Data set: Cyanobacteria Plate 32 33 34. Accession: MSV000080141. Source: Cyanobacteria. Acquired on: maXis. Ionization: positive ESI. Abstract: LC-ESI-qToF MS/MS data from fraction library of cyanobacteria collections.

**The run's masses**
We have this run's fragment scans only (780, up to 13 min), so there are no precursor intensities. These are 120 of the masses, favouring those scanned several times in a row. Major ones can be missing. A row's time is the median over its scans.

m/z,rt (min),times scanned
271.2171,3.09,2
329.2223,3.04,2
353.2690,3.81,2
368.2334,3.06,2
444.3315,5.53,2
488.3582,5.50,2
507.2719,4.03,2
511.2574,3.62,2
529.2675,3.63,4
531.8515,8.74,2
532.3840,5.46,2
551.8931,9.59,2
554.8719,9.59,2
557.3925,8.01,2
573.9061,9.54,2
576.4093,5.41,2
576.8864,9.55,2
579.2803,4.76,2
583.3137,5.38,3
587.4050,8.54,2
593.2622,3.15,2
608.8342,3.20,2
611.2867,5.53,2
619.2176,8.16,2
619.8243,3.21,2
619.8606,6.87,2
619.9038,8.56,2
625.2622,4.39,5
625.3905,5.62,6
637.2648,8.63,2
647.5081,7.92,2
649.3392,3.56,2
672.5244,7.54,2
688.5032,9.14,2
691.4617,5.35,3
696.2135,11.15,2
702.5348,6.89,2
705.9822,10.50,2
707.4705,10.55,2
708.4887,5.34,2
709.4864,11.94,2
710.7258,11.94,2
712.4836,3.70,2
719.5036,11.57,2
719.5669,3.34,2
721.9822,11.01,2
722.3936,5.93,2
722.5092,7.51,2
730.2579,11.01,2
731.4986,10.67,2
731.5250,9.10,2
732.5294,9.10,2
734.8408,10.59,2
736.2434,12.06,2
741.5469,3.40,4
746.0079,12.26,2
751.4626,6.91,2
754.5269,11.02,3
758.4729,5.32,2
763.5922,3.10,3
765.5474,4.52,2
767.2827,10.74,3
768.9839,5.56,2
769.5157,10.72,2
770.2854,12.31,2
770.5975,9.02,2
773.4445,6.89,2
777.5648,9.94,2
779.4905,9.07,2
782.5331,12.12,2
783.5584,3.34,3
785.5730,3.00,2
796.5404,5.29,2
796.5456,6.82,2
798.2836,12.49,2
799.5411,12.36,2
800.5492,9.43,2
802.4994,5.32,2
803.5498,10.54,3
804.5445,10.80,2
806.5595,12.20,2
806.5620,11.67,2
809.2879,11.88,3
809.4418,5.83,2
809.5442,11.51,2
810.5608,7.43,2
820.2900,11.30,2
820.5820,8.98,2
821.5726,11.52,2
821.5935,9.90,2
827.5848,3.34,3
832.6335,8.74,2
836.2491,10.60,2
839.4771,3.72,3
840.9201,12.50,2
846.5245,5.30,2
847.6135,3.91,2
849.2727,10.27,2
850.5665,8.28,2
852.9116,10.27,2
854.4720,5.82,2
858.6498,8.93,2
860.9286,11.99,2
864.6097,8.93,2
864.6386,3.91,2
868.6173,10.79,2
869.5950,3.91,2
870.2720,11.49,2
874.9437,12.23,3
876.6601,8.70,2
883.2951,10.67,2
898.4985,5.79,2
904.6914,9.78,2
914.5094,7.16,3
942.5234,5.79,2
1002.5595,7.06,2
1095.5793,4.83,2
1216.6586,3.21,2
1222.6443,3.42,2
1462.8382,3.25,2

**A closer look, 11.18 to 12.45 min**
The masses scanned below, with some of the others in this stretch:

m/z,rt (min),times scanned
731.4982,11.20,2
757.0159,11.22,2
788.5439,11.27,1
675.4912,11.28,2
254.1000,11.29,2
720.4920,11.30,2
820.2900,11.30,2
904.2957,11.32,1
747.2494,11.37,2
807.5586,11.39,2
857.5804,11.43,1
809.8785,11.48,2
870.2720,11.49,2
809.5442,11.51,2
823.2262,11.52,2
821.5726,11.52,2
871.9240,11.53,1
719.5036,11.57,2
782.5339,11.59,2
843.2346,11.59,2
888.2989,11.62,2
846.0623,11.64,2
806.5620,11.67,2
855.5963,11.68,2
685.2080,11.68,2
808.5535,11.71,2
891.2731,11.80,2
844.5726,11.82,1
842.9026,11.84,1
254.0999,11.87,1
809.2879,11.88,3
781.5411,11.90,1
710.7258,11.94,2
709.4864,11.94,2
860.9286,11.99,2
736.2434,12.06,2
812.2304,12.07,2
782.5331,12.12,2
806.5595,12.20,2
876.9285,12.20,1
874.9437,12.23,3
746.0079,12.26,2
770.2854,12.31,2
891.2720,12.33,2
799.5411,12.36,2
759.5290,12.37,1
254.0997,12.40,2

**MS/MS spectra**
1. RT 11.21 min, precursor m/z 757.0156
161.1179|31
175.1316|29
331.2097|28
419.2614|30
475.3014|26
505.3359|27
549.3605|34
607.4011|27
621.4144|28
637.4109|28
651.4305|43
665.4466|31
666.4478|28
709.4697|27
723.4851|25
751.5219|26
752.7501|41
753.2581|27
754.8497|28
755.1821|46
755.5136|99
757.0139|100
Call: Low-mass fragments fit 161.1179 C8H17O3+. Formula: undetermined. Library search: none.

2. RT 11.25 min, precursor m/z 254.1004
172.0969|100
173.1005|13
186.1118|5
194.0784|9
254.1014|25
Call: Ion C10H17NNaO5+, likely [M+Na]+ of C10H17NO5; structure open. Confidence 0.91. Likely class: Carboxylic acids and derivatives.
Candidates for C10H17NO5 [M+Na]+, with the chance of each:
  2-[acetyl(2-acetyloxyethyl)amino]ethyl acetate, CC(=O)OCCN(CCOC(C)=O)C(C)=O 0.42
  (2-acetamido-3-acetyloxybutyl) acetate, CC(=O)NC(COC(C)=O)C(C)OC(C)=O 0.04
  CC(=O)OCC(COC(C)=O)N(C)C(C)=O (in silico) 0.03
  none of these 0.51
Peaks:
  172.0969 C8H14NO3+ (C2H3NaO2 lost)
  186.1118 C9H16NO3+ (CHNaO2 lost)
  194.0784 C8H13NNaO3+ (C2H4O2 lost)
  254.1014 C10H17NNaO5+ (precursor)

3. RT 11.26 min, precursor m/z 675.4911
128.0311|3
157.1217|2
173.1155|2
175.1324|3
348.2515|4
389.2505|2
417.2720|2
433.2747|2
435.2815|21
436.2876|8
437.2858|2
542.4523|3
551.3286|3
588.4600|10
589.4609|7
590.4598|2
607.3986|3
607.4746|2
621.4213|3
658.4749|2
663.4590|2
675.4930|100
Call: [M+Na]+ of C37H68N2O7; a weak lead is CC(C)CCCCCCCC=CCCC(=O)OC(CCCCCCCCCCCC(C)C)CC(=O)NCC(=O)NC(CO)C(=O)O or something close to it. Confidence 0.51. Likely class: Carboxylic acids and derivatives.
Candidates for C37H68N2O7 [M+Na]+, with the chance of each:
  CC(C)CCCCCCCC=CCCC(=O)OC(CCCCCCCCCCCC(C)C)CC(=O)NCC(=O)NC(CO)C(=O)O 0.41
  CCCCCC=CCCCCCCCC(=O)OC(CCCCCCCC)CCCCCCCC(=O)NCC(=O)NC(CO)C(=O)O 0.10
  CCCCCC=CCCCCCCCC(=O)OC(CCCCCCC)CCCCCCCCC(=O)NCC(=O)NC(CO)C(=O)O (in silico) 0.04
  none of these 0.45
Peaks:
  128.0311 C3H7NNaO3+
  157.1217 C9H17O2+
  175.1324 C9H19O3+
  417.2720 C22H38N2NaO4+
  435.2815 C22H40N2NaO5+
  542.4523 C33H61NNaO3+
  589.4609 C35H61N2O5+
  675.4930 C37H68N2NaO7+ (precursor)

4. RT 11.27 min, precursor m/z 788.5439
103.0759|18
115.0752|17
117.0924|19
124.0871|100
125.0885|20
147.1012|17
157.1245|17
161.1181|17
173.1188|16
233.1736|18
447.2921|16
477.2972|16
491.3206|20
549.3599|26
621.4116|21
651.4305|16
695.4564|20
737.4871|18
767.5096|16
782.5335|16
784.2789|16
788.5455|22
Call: Low-mass fragments fit 103.0759 C5H11O2+. Formula: undetermined. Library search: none.

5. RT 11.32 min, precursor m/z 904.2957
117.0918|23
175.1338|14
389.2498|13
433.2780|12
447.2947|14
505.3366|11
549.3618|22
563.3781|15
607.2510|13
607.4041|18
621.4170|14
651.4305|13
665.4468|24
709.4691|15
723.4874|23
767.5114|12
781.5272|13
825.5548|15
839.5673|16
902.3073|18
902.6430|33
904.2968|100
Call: Low-mass fragments fit 117.0918 C6H13O2+. Formula: undetermined. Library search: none.

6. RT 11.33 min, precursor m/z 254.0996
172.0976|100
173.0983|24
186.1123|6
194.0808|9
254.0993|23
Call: Ion C10H17NNaO5+, likely [M+Na]+ of C10H17NO5; structure open. Confidence 0.91. Likely class: Carboxylic acids and derivatives.
Candidates for C10H17NO5 [M+Na]+, with the chance of each:
  2-[acetyl(2-acetyloxyethyl)amino]ethyl acetate, CC(=O)OCCN(CCOC(C)=O)C(C)=O 0.42
  (2-acetamido-3-acetyloxybutyl) acetate, CC(=O)NC(COC(C)=O)C(C)OC(C)=O 0.04
  CC(=O)OCC(COC(C)=O)N(C)C(C)=O (in silico) 0.03
  none of these 0.51
Peaks:
  172.0976 C8H14NO3+ (C2H3NaO2 lost)
  186.1123 C9H16NO3+ (CHNaO2 lost)
  194.0808 C10H12NO3+
  254.0993 C10H17NNaO5+ (precursor)

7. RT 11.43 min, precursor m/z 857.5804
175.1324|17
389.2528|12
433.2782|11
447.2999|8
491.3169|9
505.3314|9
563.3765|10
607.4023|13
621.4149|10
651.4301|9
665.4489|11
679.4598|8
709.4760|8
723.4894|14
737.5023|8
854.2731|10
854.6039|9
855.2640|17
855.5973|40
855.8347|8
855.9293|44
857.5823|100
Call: Formula: undetermined. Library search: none.

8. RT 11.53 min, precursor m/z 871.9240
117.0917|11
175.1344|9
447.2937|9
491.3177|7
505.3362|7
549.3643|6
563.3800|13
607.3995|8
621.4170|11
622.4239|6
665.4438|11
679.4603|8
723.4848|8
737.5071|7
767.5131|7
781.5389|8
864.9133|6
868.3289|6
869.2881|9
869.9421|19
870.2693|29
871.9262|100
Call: Low-mass fragments fit 117.0917 C6H13O2+. Formula: undetermined. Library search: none.

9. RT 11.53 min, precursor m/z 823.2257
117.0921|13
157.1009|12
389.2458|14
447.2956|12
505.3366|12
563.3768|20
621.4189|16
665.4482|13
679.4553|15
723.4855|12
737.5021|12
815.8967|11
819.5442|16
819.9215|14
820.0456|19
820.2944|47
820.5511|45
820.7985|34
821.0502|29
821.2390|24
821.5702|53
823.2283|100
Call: Low-mass fragments fit 157.1009 C12H13+. Formula: undetermined. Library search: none.

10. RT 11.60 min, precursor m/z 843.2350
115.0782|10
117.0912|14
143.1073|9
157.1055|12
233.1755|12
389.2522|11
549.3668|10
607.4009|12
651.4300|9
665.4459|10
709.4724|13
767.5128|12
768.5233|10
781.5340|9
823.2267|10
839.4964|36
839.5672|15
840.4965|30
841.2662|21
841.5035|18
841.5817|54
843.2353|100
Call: Losses from the precursor: HF to 823.2267. Low-mass fragments fit 143.1073 C8H15O2+. Formula: undetermined. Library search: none.

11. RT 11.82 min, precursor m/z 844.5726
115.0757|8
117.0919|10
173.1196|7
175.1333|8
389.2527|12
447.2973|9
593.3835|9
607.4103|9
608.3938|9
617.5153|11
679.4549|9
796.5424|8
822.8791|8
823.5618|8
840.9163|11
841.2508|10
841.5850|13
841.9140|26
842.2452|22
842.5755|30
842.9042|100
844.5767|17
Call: Low-mass fragments fit 117.0919 C6H13O2+, 115.0757 C6H11O2+. Formula: undetermined. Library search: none.

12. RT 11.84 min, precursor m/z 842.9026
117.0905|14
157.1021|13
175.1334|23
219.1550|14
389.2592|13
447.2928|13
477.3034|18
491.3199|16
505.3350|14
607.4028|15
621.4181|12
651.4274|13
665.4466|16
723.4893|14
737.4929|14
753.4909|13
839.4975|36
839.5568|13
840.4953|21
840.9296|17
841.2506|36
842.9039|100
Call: Low-mass fragments fit 157.1021 C12H13+. Formula: undetermined. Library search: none.

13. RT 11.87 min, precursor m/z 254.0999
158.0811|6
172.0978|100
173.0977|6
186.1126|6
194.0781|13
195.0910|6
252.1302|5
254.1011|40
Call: Ion C10H17NNaO5+, likely [M+Na]+ of C10H17NO5; structure open. Confidence 0.90. Likely class: Carboxylic acids and derivatives.
Candidates for C10H17NO5 [M+Na]+, with the chance of each:
  2-[acetyl(2-acetyloxyethyl)amino]ethyl acetate, CC(=O)OCCN(CCOC(C)=O)C(C)=O 0.42
  (2-acetamido-3-acetyloxybutyl) acetate, CC(=O)NC(COC(C)=O)C(C)OC(C)=O 0.04
  CC(=O)OCC(COC(C)=O)N(C)C(C)=O (in silico) 0.03
  none of these 0.51
Peaks:
  158.0811 C7H12NO3+ (C3H5NaO2 lost)
  172.0978 C8H14NO3+ (C2H3NaO2 lost)
  186.1126 C9H16NO3+ (CHNaO2 lost)
  194.0781 C8H13NNaO3+ (C2H4O2 lost)
  254.1011 C10H17NNaO5+ (precursor)

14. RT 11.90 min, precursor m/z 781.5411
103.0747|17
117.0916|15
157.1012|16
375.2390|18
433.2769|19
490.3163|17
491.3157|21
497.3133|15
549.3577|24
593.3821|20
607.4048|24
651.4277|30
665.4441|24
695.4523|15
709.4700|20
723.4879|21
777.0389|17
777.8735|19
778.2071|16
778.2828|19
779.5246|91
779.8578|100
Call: Low-mass fragments fit 157.1012 C12H13+, 117.0916 C6H13O2+. Formula: undetermined. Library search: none.

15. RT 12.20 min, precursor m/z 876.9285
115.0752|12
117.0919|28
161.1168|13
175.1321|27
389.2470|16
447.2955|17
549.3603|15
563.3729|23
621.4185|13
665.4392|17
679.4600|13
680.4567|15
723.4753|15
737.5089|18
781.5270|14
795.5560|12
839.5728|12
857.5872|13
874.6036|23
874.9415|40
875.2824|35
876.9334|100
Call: Low-mass fragments fit 117.0919 C6H13O2+. Formula: undetermined. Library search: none.

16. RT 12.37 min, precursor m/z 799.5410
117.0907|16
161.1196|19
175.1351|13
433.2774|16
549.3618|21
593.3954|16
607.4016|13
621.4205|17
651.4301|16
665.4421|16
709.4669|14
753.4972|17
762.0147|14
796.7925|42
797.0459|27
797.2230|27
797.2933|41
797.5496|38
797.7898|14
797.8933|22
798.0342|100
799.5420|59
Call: Losses from the precursor: C2H6O to 753.4972. Formula: undetermined. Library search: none.

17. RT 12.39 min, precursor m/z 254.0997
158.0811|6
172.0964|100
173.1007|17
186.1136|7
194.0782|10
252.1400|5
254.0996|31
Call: Ion C10H17NNaO5+, likely [M+Na]+ of C10H17NO5; structure open. Confidence 0.91. Likely class: Carboxylic acids and derivatives.
Candidates for C10H17NO5 [M+Na]+, with the chance of each:
  2-[acetyl(2-acetyloxyethyl)amino]ethyl acetate, CC(=O)OCCN(CCOC(C)=O)C(C)=O 0.42
  (2-acetamido-3-acetyloxybutyl) acetate, CC(=O)NC(COC(C)=O)C(C)OC(C)=O 0.04
  CC(=O)OCC(COC(C)=O)N(C)C(C)=O (in silico) 0.03
  none of these 0.51
Peaks:
  158.0811 C7H12NO3+ (C3H5NaO2 lost)
  172.0964 C8H14NO3+ (C2H3NaO2 lost)
  186.1136 C9H16NO3+ (CHNaO2 lost)
  194.0782 C8H13NNaO3+ (C2H4O2 lost)
  254.0996 C10H17NNaO5+ (precursor)

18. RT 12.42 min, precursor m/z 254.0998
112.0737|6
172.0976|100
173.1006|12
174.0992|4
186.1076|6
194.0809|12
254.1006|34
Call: Ion C10H17NNaO5+, likely [M+Na]+ of C10H17NO5; structure open. Confidence 0.91. Likely class: Carboxylic acids and derivatives.
Candidates for C10H17NO5 [M+Na]+, with the chance of each:
  2-[acetyl(2-acetyloxyethyl)amino]ethyl acetate, CC(=O)OCCN(CCOC(C)=O)C(C)=O 0.42
  (2-acetamido-3-acetyloxybutyl) acetate, CC(=O)NC(COC(C)=O)C(C)OC(C)=O 0.04
  CC(=O)OCC(COC(C)=O)N(C)C(C)=O (in silico) 0.03
  none of these 0.51
Peaks:
  112.0737 C4H11NNaO+
  172.0976 C8H14NO3+ (C2H3NaO2 lost)
  194.0809 C10H12NO3+
  254.1006 C10H17NNaO5+ (precursor)

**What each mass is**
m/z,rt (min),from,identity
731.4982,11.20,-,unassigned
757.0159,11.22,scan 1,unassigned
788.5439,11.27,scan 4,unassigned
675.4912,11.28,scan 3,"tentatively CC(C)CCCCCCCC=CCCC(=O)OC(CCCCCCCCCCCC(C)C)CC(=O)NCC(=O)NC(CO)C(=O)O or an isomer, C37H68N2O7 [M+Na]+"
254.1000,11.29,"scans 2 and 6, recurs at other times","probably C10H17NO5 [M+Na]+ (perhaps background, or a peak's tail)"
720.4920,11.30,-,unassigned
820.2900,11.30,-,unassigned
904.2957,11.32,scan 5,unassigned
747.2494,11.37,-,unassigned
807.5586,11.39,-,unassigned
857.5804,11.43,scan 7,unassigned
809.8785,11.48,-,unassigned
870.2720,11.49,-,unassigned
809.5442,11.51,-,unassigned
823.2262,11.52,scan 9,unassigned
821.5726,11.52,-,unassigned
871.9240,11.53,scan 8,unassigned
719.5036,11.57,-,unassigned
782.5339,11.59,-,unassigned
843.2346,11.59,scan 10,unassigned
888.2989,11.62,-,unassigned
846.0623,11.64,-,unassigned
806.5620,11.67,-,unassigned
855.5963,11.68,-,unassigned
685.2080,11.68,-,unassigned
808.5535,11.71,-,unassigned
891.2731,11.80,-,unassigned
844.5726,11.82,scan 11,unassigned
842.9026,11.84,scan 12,unassigned
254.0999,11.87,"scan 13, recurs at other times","probably C10H17NO5 [M+Na]+ (perhaps background, or a peak's tail)"
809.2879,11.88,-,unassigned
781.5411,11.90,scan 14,unassigned
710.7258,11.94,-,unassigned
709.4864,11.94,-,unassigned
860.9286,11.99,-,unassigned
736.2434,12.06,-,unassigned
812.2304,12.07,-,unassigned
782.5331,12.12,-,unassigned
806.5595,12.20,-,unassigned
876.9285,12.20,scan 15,unassigned
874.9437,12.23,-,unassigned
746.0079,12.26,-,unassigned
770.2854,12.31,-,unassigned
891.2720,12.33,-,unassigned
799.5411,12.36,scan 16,unassigned
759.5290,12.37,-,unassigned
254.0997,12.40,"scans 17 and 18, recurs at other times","probably C10H17NO5 [M+Na]+ (perhaps background, or a peak's tail)"